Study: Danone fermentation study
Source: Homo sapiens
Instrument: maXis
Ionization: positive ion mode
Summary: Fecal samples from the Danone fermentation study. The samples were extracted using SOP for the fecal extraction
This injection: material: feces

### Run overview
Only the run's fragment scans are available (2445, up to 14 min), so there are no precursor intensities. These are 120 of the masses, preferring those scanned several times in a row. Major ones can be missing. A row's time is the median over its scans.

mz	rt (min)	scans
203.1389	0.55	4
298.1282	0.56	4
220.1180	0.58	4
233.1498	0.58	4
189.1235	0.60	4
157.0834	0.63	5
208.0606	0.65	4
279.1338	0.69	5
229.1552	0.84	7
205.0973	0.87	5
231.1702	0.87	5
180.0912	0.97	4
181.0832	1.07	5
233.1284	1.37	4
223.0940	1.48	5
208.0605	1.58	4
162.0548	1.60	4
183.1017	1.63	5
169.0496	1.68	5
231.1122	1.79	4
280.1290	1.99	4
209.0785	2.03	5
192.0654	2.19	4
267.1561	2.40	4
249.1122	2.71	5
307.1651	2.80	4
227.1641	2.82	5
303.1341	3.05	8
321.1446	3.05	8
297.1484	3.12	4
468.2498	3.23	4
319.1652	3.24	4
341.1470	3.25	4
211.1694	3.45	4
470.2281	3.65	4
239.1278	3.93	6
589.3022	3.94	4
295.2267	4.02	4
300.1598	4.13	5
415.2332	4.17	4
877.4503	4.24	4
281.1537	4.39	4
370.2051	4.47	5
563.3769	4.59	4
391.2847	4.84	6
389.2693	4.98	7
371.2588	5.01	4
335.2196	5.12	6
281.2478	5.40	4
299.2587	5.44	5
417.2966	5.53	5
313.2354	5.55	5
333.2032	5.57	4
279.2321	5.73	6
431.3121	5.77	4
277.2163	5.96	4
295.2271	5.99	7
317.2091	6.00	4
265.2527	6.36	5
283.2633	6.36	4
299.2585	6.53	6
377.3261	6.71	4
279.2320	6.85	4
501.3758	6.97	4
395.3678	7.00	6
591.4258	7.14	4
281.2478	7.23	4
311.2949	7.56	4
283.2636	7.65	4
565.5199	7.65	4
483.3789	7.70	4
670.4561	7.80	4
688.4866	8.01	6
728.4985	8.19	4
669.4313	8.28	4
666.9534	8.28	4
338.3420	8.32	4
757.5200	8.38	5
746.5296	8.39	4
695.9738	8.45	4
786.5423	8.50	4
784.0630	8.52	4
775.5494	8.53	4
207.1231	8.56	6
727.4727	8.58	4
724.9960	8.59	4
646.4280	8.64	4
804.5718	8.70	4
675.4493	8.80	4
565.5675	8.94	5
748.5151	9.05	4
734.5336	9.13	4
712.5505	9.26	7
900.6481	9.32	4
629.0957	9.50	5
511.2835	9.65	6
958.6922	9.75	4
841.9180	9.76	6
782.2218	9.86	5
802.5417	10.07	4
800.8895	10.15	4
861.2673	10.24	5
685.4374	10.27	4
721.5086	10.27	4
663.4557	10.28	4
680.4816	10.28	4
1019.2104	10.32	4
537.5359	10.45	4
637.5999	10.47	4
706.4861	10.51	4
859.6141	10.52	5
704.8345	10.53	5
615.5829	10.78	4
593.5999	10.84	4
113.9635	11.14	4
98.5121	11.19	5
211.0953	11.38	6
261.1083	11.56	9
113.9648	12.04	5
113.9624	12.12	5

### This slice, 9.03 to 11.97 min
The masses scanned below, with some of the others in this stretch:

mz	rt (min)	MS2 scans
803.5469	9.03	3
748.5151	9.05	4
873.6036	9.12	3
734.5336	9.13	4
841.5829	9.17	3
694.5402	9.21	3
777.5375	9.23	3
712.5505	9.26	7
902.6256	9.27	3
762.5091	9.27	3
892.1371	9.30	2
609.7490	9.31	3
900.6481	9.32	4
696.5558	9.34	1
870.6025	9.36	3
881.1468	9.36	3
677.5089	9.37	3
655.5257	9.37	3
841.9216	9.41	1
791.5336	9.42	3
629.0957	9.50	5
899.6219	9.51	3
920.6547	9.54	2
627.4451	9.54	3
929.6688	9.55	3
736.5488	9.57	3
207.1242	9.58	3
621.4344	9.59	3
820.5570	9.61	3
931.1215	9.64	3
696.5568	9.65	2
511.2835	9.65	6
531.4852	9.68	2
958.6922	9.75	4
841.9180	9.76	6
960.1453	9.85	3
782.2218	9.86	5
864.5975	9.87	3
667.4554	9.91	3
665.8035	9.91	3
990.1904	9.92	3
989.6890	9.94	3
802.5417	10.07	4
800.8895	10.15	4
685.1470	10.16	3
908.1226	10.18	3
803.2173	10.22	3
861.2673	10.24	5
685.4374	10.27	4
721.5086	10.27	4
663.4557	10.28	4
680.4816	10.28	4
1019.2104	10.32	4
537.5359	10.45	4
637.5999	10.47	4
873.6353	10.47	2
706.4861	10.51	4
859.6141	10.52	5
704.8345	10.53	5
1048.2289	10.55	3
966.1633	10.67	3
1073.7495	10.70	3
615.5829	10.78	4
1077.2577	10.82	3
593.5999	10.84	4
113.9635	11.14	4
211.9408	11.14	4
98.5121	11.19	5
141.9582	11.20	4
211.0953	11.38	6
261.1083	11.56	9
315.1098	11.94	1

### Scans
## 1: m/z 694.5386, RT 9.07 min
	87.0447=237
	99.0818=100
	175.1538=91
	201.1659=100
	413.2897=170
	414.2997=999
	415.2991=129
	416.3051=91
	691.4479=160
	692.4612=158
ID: Tentative composition C44H72NO5+. A better scan would help confirm this.
Fragment ions: m/z 87.0447 C4H7O2+ | m/z 414.2997 C26H40NO3+

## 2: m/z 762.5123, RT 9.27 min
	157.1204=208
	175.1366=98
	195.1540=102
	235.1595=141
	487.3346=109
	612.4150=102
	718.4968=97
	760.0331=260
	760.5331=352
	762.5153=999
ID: No annotation.

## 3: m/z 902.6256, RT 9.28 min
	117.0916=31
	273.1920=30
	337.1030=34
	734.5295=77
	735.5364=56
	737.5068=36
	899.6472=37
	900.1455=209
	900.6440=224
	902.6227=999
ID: Low-mass fragments fit 117.0916 C6H13O2+.

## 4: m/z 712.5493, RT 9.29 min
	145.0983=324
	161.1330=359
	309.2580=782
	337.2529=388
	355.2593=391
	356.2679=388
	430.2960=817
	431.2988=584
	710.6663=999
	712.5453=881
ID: Low-mass fragments fit 161.1330 C12H17+.

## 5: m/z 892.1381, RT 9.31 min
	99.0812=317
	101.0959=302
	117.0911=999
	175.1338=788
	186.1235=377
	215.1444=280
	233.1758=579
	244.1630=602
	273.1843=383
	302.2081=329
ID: Low-mass fragments fit 117.0911 C6H13O2+, 99.0812 C6H11O+.

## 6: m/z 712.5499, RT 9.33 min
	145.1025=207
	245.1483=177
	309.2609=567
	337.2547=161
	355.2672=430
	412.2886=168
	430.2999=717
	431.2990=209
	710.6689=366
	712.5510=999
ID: Ion formula C44H74NO6+; adduct and structure open. A better scan would help confirm this. Some main peaks are unassigned, so the spectrum may be mixed.

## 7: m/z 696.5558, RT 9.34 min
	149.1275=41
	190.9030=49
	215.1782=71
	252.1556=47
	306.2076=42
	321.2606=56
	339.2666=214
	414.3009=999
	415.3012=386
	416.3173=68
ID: Tentative composition C44H74NO5+. A better scan would help confirm this.
Fragment ions: m/z 306.2076 C18H28NO3+ | m/z 339.2666 C24H35O+ | m/z 414.3009 C26H40NO3+ | m/z 416.3173 C26H42NO3+

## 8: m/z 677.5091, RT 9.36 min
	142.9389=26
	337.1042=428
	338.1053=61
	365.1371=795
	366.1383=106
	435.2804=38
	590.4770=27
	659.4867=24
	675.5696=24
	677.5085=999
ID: Tentative composition C37H70N2NaO7+.

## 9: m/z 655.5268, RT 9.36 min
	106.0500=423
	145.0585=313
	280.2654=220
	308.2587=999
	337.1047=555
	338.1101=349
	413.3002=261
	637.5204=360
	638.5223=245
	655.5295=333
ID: C37H71N2O7+; most likely C37H70N2O7 as [M+H]+. No structure assigned. Class: Carboxylic acids and derivatives.
Structure candidates for C37H70N2O7 [M+H]+, most likely first: CC(C)CCCCCCCCCCCC(=O)OC(CCCCCCCCCCCC(C)C)CC(=O)NCC(=O)NC(CO)C(=O)O (0.20) | NAGlySer 15:0/17:0, CCCCCCCCCCCCCCC(=O)OC(CCCCCCCC)CCCCCCCC(=O)NCC(=O)NC(CO)C(=O)O (0.18) | CCCC(C)CCCCCCCCCC(CC(=O)NCC(=O)NC(CO)C(=O)O)OC(=O)CCCCCCCCCCCC(C)C (0.06) | CCCCCCCCCCCCCCCC(=O)OC(CCCCCCCCCCCCCC)C(=O)NCC(=O)NC(CO)C(=O)O (0.03) | something else (0.53)
Fragment ions: m/z 106.0500 C3H8NO3+ | m/z 308.2587 C19H34NO2+ | m/z 413.3002 C22H41N2O5+ | m/z 638.5223 C37H70N2O6+• | m/z 655.5295 precursor

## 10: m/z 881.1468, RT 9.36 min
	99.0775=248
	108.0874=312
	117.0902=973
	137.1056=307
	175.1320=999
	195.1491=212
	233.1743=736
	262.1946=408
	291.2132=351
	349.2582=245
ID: Unassigned.

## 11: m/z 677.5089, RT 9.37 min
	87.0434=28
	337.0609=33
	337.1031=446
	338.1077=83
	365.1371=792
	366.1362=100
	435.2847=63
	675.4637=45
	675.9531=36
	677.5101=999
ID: Comes out with scan 9, and together they fit one molecule, C37H70N2O7, as [M+H]+ there and [M+Na]+ here. The ion is then C37H70N2NaO7+.

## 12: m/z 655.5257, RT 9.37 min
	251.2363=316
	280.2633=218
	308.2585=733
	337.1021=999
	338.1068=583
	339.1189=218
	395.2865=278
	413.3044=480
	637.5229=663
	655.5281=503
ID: Ion formula C37H71N2O7+; adduct and structure open.

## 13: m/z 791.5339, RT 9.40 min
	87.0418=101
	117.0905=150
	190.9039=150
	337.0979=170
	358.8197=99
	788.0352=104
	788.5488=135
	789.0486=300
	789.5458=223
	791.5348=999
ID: Not annotated.

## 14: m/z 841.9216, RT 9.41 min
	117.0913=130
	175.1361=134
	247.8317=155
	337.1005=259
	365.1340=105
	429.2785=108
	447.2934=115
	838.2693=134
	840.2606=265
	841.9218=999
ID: Low-mass fragments fit 117.0913 C6H13O2+.

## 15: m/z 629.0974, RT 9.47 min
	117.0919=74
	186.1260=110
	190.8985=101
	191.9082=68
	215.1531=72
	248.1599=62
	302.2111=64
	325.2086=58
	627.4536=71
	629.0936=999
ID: Reads as inorganic or metal-containing ion. A better scan would help confirm this.

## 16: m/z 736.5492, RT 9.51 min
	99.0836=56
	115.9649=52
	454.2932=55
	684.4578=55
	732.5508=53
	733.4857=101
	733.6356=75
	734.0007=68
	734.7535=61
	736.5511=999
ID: Ion formula C44H75NNaO6+; adduct and structure open. This ion alone may not settle the call.

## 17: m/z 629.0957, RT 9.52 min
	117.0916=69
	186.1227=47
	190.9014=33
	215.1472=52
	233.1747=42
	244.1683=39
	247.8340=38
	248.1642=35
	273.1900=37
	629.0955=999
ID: Low-mass fragments fit 117.0916 C6H13O2+.

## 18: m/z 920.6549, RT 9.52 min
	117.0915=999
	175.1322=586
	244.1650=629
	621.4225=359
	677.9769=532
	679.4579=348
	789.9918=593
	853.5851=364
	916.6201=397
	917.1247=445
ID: Low-mass fragments fit 117.0915 C6H13O2+.

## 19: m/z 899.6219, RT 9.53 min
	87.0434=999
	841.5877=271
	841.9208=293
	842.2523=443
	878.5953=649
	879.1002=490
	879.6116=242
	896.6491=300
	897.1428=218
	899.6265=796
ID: Low-mass fragments fit 87.0434 C4H7O2+.

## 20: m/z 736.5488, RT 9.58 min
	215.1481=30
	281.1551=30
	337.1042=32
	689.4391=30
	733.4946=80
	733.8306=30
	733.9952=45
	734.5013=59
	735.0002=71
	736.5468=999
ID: Ion formula C44H75NNaO6+; adduct and structure open. This ion alone may not settle the call.

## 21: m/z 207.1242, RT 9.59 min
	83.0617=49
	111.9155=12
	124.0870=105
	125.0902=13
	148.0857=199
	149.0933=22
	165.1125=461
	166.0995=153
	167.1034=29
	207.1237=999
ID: Tentative composition C10H15N4O+. A better scan would help confirm this.

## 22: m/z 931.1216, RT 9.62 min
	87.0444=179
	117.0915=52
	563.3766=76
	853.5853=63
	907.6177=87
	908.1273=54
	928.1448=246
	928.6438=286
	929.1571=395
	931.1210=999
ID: Low-mass fragments fit 117.0915 C6H13O2+, 87.0444 C4H7O2+.

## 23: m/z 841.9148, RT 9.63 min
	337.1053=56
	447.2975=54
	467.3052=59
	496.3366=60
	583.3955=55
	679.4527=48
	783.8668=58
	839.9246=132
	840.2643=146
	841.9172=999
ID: Not annotated.

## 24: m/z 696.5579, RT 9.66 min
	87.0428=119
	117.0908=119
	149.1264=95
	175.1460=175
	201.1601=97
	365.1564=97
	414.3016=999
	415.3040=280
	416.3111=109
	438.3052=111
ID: Tentative composition C44H74NO5+.
Fragment ions: m/z 117.0908 C6H13O2+ | m/z 414.3016 C26H40NO3+

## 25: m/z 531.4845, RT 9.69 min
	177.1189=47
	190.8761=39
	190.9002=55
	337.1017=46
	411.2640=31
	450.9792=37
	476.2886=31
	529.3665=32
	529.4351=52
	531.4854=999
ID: Tentative composition C32H64N2NaO2+. This ion alone may not settle the call.

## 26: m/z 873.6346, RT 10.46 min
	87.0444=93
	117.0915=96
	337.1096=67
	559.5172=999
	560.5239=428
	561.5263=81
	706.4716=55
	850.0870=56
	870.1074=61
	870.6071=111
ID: Low-mass fragments fit 117.0915 C6H13O2+, 87.0444 C4H7O2+.

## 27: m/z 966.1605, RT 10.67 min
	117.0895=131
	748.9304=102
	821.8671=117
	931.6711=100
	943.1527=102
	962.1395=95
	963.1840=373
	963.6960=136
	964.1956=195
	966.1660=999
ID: Unassigned.

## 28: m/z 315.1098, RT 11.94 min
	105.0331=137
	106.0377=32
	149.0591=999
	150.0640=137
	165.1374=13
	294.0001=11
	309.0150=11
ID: Ranked ion formulas (unconfirmed): C15H15N4O4+ 0.20.

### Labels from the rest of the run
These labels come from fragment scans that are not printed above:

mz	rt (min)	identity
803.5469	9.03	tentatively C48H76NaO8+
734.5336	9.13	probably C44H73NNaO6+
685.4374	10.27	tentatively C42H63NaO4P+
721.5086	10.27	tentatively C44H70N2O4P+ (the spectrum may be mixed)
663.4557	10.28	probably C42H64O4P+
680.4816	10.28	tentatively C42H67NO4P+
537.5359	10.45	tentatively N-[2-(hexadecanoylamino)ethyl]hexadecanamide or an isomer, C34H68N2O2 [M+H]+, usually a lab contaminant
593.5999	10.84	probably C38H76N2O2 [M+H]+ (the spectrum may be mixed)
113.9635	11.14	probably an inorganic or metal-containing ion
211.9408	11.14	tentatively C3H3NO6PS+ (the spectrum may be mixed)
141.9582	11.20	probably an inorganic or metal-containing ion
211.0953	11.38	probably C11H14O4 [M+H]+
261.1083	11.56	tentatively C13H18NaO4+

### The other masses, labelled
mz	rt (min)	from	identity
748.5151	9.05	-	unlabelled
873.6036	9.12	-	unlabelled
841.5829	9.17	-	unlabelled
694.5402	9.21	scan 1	tentatively C44H72NO5+
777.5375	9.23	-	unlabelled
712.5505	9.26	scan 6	probably C44H74NO6+ (the spectrum may be mixed)
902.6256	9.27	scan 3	unlabelled
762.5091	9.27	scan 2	unlabelled
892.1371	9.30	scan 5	unlabelled
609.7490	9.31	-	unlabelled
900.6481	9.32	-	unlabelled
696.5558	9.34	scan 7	tentatively C44H74NO5+
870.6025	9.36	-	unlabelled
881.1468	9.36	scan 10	unlabelled
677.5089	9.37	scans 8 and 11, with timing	probably [M+Na]+ of the molecule that gives 655.5257 (C37H70N2O7)
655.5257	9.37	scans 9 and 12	probably C37H70N2O7 [M+H]+
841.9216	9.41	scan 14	unlabelled
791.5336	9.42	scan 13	unlabelled
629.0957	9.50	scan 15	probably an inorganic or metal-containing ion
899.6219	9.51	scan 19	unlabelled
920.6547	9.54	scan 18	unlabelled
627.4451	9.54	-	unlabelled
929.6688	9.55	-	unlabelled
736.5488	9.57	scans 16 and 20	probably C44H75NNaO6+
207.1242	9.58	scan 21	tentatively C10H15N4O+
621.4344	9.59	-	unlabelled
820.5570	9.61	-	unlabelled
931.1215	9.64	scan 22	unlabelled
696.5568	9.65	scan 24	tentatively C44H74NO5+
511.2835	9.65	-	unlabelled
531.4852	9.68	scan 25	tentatively C32H64N2NaO2+
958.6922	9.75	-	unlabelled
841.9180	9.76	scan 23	unlabelled
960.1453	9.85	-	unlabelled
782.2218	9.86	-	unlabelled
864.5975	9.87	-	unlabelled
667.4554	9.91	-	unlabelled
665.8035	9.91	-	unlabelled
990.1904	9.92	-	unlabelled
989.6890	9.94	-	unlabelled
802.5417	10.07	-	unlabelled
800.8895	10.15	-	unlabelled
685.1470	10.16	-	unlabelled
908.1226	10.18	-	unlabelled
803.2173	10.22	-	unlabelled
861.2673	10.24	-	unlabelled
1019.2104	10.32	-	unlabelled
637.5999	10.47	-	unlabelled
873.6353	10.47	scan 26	unlabelled
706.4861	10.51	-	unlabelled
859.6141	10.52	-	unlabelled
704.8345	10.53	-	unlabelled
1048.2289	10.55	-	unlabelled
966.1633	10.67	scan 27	unlabelled
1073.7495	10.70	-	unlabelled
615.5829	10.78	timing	probably [M+Na]+ of the molecule that gives 593.5999 (C38H76N2O2)
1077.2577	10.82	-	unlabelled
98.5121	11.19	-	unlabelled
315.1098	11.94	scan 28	unlabelled

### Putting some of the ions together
- At 9.37 min, 2 masses probably come from one molecule, C37H70N2O7: 655.5257 [M+H]+ and 677.5089 [M+Na]+.
- At 10.84 min, 2 masses probably come from one molecule, C38H76N2O2: 593.5999 [M+H]+ and 615.5829 [M+Na]+.